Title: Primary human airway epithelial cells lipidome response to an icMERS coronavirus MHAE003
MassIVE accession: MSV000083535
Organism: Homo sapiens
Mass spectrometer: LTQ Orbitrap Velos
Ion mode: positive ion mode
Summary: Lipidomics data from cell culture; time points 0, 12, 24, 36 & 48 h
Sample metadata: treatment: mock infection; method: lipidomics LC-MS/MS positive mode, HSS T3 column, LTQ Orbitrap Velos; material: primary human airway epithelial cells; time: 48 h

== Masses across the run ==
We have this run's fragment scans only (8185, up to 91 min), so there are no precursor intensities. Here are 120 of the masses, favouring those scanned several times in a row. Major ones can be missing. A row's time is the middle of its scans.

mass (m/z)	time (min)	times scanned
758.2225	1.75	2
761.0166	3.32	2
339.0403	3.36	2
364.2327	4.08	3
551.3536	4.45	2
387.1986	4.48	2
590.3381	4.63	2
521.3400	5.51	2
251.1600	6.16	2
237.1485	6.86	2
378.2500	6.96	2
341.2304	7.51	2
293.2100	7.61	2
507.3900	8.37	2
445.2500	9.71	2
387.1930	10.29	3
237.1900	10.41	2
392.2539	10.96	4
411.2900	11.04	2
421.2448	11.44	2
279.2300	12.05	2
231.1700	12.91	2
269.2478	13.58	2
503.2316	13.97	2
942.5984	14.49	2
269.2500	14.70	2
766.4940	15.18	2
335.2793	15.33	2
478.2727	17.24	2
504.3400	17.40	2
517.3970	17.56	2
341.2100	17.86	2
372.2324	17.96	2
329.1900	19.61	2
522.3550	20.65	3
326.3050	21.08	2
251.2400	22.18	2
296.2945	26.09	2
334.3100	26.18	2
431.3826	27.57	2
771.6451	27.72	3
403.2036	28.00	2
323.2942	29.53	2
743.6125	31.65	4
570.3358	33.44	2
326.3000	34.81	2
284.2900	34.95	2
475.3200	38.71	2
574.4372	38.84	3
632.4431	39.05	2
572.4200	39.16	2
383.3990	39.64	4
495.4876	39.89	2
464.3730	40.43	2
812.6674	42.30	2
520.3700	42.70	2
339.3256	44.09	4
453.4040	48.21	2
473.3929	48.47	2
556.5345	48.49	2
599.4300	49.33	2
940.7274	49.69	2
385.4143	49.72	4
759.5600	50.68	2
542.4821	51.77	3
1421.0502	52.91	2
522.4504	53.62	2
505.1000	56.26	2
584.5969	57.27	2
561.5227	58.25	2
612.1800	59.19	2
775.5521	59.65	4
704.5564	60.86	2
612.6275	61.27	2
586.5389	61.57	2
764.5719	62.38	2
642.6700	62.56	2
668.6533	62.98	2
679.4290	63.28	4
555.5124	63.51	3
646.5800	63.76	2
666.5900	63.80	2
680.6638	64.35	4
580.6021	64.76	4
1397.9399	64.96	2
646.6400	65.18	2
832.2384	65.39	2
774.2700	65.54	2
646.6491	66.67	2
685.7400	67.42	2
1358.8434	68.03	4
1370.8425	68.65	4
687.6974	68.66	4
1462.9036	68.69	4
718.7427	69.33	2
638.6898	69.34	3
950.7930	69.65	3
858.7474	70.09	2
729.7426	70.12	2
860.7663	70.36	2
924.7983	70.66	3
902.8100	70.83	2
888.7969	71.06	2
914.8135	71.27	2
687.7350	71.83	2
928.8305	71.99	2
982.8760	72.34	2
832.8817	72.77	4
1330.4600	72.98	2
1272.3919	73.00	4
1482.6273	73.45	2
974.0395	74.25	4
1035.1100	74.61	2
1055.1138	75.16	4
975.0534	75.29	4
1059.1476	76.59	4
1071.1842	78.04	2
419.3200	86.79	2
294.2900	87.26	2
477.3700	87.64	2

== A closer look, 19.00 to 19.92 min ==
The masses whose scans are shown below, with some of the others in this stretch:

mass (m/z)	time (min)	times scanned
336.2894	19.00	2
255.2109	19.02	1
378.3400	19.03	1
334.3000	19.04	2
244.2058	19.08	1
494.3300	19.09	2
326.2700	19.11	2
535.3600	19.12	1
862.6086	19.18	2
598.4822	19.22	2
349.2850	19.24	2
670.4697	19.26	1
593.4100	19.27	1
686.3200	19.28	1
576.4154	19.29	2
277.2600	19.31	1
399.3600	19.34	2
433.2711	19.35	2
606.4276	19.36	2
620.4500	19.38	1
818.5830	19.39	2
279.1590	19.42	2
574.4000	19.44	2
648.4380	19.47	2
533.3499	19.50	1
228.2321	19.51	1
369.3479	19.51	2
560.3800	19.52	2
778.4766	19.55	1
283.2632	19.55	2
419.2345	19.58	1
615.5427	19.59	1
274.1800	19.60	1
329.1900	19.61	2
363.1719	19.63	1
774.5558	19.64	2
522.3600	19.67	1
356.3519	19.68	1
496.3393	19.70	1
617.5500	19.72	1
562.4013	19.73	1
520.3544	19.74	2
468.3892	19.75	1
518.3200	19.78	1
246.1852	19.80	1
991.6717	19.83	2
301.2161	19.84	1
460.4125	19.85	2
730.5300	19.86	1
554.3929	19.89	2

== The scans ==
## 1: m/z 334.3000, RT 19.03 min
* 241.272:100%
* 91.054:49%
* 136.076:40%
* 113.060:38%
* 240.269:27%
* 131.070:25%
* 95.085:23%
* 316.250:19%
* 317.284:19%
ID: Small ions: 95.085 C7H11+, 91.054 C7H7+.

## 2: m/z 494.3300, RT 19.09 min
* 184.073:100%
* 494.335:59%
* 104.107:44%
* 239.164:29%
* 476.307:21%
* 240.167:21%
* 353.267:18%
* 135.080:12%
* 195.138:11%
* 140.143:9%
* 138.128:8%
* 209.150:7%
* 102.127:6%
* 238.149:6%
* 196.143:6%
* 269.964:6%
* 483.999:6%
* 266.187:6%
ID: Small ions: 140.143 C9H18N+, 138.128 C9H16N+, 104.107 C5H14NO+, 102.127 C6H16N+.

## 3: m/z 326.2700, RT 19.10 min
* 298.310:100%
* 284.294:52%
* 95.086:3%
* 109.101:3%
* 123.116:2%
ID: Tentative composition C19H36NO3+. A better scan would help confirm this. Some main peaks are unassigned, so the spectrum may be mixed.

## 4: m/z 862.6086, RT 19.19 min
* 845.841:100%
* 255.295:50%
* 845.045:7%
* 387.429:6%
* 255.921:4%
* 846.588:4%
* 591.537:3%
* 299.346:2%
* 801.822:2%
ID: Tentative composition C42H88NO16+. A better scan would help confirm this. Some main peaks are unassigned, so the spectrum may be mixed.

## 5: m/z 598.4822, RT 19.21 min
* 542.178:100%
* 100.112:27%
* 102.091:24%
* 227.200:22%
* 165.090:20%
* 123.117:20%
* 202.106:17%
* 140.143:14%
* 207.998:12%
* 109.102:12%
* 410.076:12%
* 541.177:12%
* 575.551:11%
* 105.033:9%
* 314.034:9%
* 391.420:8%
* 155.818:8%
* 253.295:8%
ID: Small ions: 140.143 C9H18N+, 123.117 C9H15+, 109.102 C8H13+, 100.112 C6H14N+.

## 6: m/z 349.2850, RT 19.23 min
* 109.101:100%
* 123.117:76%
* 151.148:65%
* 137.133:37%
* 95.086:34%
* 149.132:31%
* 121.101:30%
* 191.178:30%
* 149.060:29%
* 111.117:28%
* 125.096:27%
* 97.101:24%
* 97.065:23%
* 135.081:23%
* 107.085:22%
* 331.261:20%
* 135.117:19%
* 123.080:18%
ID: Small ions: 151.148 C11H19+, 149.132 C11H17+, 137.133 C10H17+, 135.117 C10H15+, 123.117 C9H15+, 121.101 C9H13+, 111.117 C8H15+, 109.101 C8H13+, 107.085 C8H11+, 97.101 C7H13+, 95.086 C7H11+. Candidate ion formulas, none certain: C21H37N2O2+ 0.36.

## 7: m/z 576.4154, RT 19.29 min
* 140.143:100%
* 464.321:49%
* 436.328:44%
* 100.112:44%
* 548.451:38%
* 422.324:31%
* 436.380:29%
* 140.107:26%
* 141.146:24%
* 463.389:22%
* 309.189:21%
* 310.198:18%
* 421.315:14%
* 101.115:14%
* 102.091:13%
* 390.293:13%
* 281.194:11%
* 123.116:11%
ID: Small ions: 140.143 C9H18N+, 123.116 C9H15+, 100.112 C6H14N+.

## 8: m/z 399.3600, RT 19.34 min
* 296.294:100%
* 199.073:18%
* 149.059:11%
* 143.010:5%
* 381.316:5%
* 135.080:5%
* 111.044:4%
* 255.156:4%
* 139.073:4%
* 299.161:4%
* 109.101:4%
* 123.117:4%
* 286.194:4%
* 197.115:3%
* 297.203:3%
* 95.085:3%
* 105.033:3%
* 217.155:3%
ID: Likely pendecamaine, CCCCCCCCCCCCCCCC(=O)NCCC[N+](C)(C)CC(=O)[O-] or a close isomer (C23H46N2O3, [M+H]+). Class: Carboxylic acids and derivatives.
Peak assignments: 111.044 C6H7O2+ | 135.080 C9H11O+ | 149.059 C9H9O2+ | 296.294 C19H38NO+ (loss of C4H9NO2)

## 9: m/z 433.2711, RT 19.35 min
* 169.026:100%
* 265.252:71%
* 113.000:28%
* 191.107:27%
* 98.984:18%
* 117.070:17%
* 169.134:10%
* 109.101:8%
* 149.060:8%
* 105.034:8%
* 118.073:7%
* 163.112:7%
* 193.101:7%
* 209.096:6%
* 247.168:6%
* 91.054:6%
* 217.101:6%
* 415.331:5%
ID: Small ions: 117.070 C9H9+, 109.101 C8H13+, 91.054 C7H7+.

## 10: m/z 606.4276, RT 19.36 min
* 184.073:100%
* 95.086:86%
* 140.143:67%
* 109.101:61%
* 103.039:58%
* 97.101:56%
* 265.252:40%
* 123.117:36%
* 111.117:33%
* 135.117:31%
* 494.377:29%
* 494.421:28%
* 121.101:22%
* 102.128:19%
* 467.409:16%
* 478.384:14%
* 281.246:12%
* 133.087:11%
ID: Small ions: 140.143 C9H18N+, 135.117 C10H15+, 133.087 C6H13O3+, 123.117 C9H15+, 121.101 C9H13+, 111.117 C8H15+, 109.101 C8H13+, 103.039 C4H7O3+, 102.128 C6H16N+, 97.101 C7H13+, 95.086 C7H11+.

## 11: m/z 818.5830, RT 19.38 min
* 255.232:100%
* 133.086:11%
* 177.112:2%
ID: Likely CCCCCCCCCCCCCC(=O)OCCOCCOCCOCCOCCOCCOCCOCCOCCOCCOCCOCCOCCO or a close isomer (C40H80O15, [M+NH4]+). Class: Fatty Acyls.
Peak assignments: 133.086 C6H13O3+ | 255.232 C16H31O2+

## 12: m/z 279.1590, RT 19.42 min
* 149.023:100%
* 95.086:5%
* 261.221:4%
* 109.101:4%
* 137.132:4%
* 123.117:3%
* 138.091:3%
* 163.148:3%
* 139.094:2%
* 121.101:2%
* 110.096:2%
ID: Likely formula C16H22O4 ([M+H]+, ion C16H23O4+). Class: Benzene and substituted derivatives.
Peak assignments: 95.086 C7H11+ (loss of C9H12O4) | 149.023 C8H5O3+ (loss of C8H18O)

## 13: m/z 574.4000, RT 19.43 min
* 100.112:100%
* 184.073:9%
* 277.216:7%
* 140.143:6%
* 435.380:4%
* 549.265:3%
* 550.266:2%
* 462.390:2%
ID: Small ions: 140.143 C9H18N+, 100.112 C6H14N+.

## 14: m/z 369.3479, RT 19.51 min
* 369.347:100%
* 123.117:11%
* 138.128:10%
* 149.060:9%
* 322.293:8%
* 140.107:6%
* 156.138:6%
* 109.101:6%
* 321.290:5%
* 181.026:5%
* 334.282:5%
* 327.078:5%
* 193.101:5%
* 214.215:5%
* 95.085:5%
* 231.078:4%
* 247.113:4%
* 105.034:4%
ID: Small ions: 138.128 C9H16N+, 123.117 C9H15+, 109.101 C8H13+, 95.085 C7H11+. Candidate ion formulas, none certain: C22H45N2O2+ 0.12.

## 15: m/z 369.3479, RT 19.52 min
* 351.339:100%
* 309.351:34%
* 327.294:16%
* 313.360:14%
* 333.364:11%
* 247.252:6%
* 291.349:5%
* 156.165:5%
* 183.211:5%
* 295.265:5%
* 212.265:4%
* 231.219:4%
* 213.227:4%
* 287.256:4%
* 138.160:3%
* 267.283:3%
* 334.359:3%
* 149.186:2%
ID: Neutral losses: H2O to 351.339. Candidate ion formulas, none certain: C22H45N2O2+ 0.78. If right, neutral C22H44N2O2, [M+H]+. Under C22H45N2O2+: fragments: 351.339 C22H43N2O+, 183.211 C13H27+.

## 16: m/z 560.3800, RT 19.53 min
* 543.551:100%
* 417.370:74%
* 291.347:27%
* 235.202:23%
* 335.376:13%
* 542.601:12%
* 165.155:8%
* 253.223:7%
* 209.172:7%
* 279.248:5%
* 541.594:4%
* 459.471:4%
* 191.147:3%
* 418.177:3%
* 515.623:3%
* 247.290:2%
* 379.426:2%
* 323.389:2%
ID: Tentative composition C29H54NO9+. A better scan would help confirm this. Some main peaks are unassigned, so the spectrum may be mixed.

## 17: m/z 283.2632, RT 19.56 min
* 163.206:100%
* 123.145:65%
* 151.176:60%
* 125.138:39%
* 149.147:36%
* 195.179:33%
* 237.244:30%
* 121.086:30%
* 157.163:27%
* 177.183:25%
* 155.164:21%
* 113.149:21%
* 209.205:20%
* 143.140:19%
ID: Composition C18H35O2+; not identified further. A better scan would help confirm this. Some main peaks are unassigned, so the spectrum may be mixed.

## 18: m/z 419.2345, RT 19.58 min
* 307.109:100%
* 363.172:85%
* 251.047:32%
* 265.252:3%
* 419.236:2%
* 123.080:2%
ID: Tentatively CC(C)(C)c1ccc(OP(=O)(O)Oc2ccccc2C(C)(C)C)c(C(C)(C)C)c1 or a related isomer (C24H35O4P, [M+H]+).
Structure candidates for C24H35O4P [M+H]+, most likely first: 11% CC(C)(C)c1ccc(OP(=O)(O)Oc2ccccc2C(C)(C)C)c(C(C)(C)C)c1 | 5% CC(C)(C)c1ccc(OP(=O)(O)Oc2ccc(C(C)(C)C)cc2C(C)(C)C)cc1 (in silico) | 84% none of these
Peak assignments: 251.047 C12H12O4P+ (loss of C12H24) | 307.109 C16H20O4P+ (loss of C8H16) | 363.172 C20H28O4P+ (loss of C4H8) | 419.236 C24H36O4P+ (precursor)

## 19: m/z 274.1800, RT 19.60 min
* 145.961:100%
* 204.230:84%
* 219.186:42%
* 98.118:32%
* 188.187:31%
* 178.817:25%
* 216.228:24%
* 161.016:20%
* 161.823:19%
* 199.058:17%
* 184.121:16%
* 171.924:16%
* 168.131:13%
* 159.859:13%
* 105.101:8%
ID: Tentative composition C17H24NO2+. A better scan would help confirm this.

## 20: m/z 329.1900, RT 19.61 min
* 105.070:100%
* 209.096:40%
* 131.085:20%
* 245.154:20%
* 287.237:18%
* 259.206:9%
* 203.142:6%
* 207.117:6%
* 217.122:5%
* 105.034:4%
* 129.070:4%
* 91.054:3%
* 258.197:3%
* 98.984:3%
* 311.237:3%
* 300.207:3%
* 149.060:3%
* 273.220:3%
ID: Tentative composition C24H25O+.
Structure candidates for C24H24O [M+H]+, most likely first: 15% CC(CC(CC(=O)c1ccccc1)c1ccccc1)c1ccccc1 (in silico) | 85% none of these
Peak assignments: 105.034 C7H5O+ | 105.070 C8H9+ | 131.085 C10H11+ (loss of C14H14O) | 203.142 C14H19O+ (loss of C10H6) | 207.117 C16H15+ (loss of C8H10O) | 209.096 C15H13O+ (loss of C9H12)

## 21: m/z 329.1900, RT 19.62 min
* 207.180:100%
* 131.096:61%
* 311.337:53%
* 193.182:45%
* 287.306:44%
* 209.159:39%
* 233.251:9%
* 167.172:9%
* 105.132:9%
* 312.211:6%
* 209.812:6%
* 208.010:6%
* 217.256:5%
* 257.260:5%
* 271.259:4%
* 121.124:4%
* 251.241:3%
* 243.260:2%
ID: Tentative composition C24H25O+. A better scan would help confirm this. Some main peaks are unassigned, so the spectrum may be mixed.

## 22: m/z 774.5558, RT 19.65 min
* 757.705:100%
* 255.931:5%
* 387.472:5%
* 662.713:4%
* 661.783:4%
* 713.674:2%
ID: Composition C38H80NO14+; not identified further. A better scan would help confirm this. Some main peaks are unassigned, so the spectrum may be mixed.

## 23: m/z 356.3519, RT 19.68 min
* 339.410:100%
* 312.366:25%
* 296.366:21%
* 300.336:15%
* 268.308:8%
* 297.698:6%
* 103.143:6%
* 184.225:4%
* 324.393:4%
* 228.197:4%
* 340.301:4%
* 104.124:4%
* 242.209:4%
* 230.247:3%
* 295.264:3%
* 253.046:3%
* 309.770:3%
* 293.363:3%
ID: Composition C22H46NO2+; not identified further. Some main peaks are unassigned, so the spectrum may be mixed.

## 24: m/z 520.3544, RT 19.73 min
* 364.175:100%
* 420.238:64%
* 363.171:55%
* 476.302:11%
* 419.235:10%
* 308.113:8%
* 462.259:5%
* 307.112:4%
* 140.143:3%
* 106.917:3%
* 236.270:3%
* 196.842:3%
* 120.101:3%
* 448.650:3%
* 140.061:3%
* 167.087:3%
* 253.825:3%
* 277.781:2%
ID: Tentative composition C30H51NO4P+. A better scan would help confirm this. Some main peaks are unassigned, so the spectrum may be mixed.

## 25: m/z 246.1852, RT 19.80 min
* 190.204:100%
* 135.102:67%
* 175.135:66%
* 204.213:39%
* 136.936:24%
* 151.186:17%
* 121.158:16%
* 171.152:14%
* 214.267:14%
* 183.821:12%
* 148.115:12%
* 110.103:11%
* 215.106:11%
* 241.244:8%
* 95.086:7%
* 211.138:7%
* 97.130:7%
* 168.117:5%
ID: Small ions: 95.086 C7H11+.

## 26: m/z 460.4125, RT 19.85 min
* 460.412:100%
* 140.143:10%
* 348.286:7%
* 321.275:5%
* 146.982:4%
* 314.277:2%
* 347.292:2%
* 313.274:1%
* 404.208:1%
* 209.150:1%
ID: Tentative composition C30H54NO2+. A better scan would help confirm this.

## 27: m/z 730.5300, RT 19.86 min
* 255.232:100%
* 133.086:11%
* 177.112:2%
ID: Likely CCCCCCCCCCCCCC(=O)OCCOCCOCCOCCOCCOCCOCCOCCOCCOCCOCCO or a close isomer (C36H72O13, [M+NH4]+). Class: Fatty Acyls.
Peak assignments: 133.086 C6H13O3+ | 255.232 C16H31O2+

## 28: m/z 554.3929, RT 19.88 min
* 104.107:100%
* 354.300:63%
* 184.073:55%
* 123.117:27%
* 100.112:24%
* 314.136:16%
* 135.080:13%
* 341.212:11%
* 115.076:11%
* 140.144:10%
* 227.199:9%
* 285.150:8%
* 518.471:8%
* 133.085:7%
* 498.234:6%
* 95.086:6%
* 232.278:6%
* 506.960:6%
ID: Small ions: 140.144 C9H18N+, 123.117 C9H15+, 104.107 C5H14NO+, 100.112 C6H14N+, 95.086 C7H11+.

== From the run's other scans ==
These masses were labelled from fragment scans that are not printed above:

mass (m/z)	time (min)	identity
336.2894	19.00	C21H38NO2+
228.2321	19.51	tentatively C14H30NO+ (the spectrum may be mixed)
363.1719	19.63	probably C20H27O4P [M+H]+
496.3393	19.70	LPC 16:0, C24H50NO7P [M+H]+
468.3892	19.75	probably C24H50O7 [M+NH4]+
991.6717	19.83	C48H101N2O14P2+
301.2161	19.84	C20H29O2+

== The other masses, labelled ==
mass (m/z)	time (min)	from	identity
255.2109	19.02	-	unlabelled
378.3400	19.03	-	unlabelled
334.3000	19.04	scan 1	unlabelled
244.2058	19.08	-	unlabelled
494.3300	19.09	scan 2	unlabelled
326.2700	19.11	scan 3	tentatively C19H36NO3+ (the spectrum may be mixed)
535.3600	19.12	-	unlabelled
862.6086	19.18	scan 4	tentatively C42H88NO16+ (the spectrum may be mixed)
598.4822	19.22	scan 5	unlabelled
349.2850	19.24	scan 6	unlabelled
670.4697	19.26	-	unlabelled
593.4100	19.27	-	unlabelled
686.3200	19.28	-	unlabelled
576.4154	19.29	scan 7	unlabelled
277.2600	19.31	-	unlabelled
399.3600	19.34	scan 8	likely pendecamaine or an isomer, C23H46N2O3 [M+H]+, usually a lab contaminant
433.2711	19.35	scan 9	unlabelled
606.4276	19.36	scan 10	unlabelled
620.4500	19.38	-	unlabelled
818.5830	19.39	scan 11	likely CCCCCCCCCCCCCC(=O)OCCOCCOCCOCCOCCOCCOCCOCCOCCOCCOCCOCCOCCO or an isomer, C40H80O15 [M+NH4]+, usually a lab contaminant
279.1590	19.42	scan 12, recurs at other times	probably C16H22O4 [M+H]+ (perhaps background, or a peak's tail)
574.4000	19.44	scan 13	unlabelled
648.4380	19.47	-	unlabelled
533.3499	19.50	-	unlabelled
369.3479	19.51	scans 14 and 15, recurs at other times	unlabelled (perhaps background, or a peak's tail)
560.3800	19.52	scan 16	tentatively C29H54NO9+ (the spectrum may be mixed)
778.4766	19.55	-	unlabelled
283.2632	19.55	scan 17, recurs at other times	probably C18H35O2+ (the spectrum may be mixed) (perhaps background, or a peak's tail)
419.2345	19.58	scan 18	tentatively CC(C)(C)c1ccc(OP(=O)(O)Oc2ccccc2C(C)(C)C)c(C(C)(C)C)c1 or an isomer, C24H35O4P [M+H]+, usually a lab contaminant
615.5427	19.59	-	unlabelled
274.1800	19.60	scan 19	tentatively C17H24NO2+
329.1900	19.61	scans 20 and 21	tentatively C24H25O+
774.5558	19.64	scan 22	probably C38H80NO14+ (the spectrum may be mixed)
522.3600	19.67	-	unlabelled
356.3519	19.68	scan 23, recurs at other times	probably C22H46NO2+ (the spectrum may be mixed) (perhaps background, or a peak's tail)
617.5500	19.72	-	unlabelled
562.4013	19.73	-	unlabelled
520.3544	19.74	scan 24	tentatively C30H51NO4P+ (the spectrum may be mixed)
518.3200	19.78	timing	probably [M+Na]+ of the molecule that gives 496.3393 (LPC 16:0)
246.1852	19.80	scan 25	unlabelled
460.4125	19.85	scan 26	tentatively C30H54NO2+
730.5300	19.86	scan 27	likely CCCCCCCCCCCCCC(=O)OCCOCCOCCOCCOCCOCCOCCOCCOCCOCCOCCO or an isomer, C36H72O13 [M+NH4]+, usually a lab contaminant
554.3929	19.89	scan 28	unlabelled

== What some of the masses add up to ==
- At 19.70 min, 2 masses probably come from one molecule, LPC 16:0 (C24H50NO7P): 496.3393 [M+H]+ and 518.3200 [M+Na]+.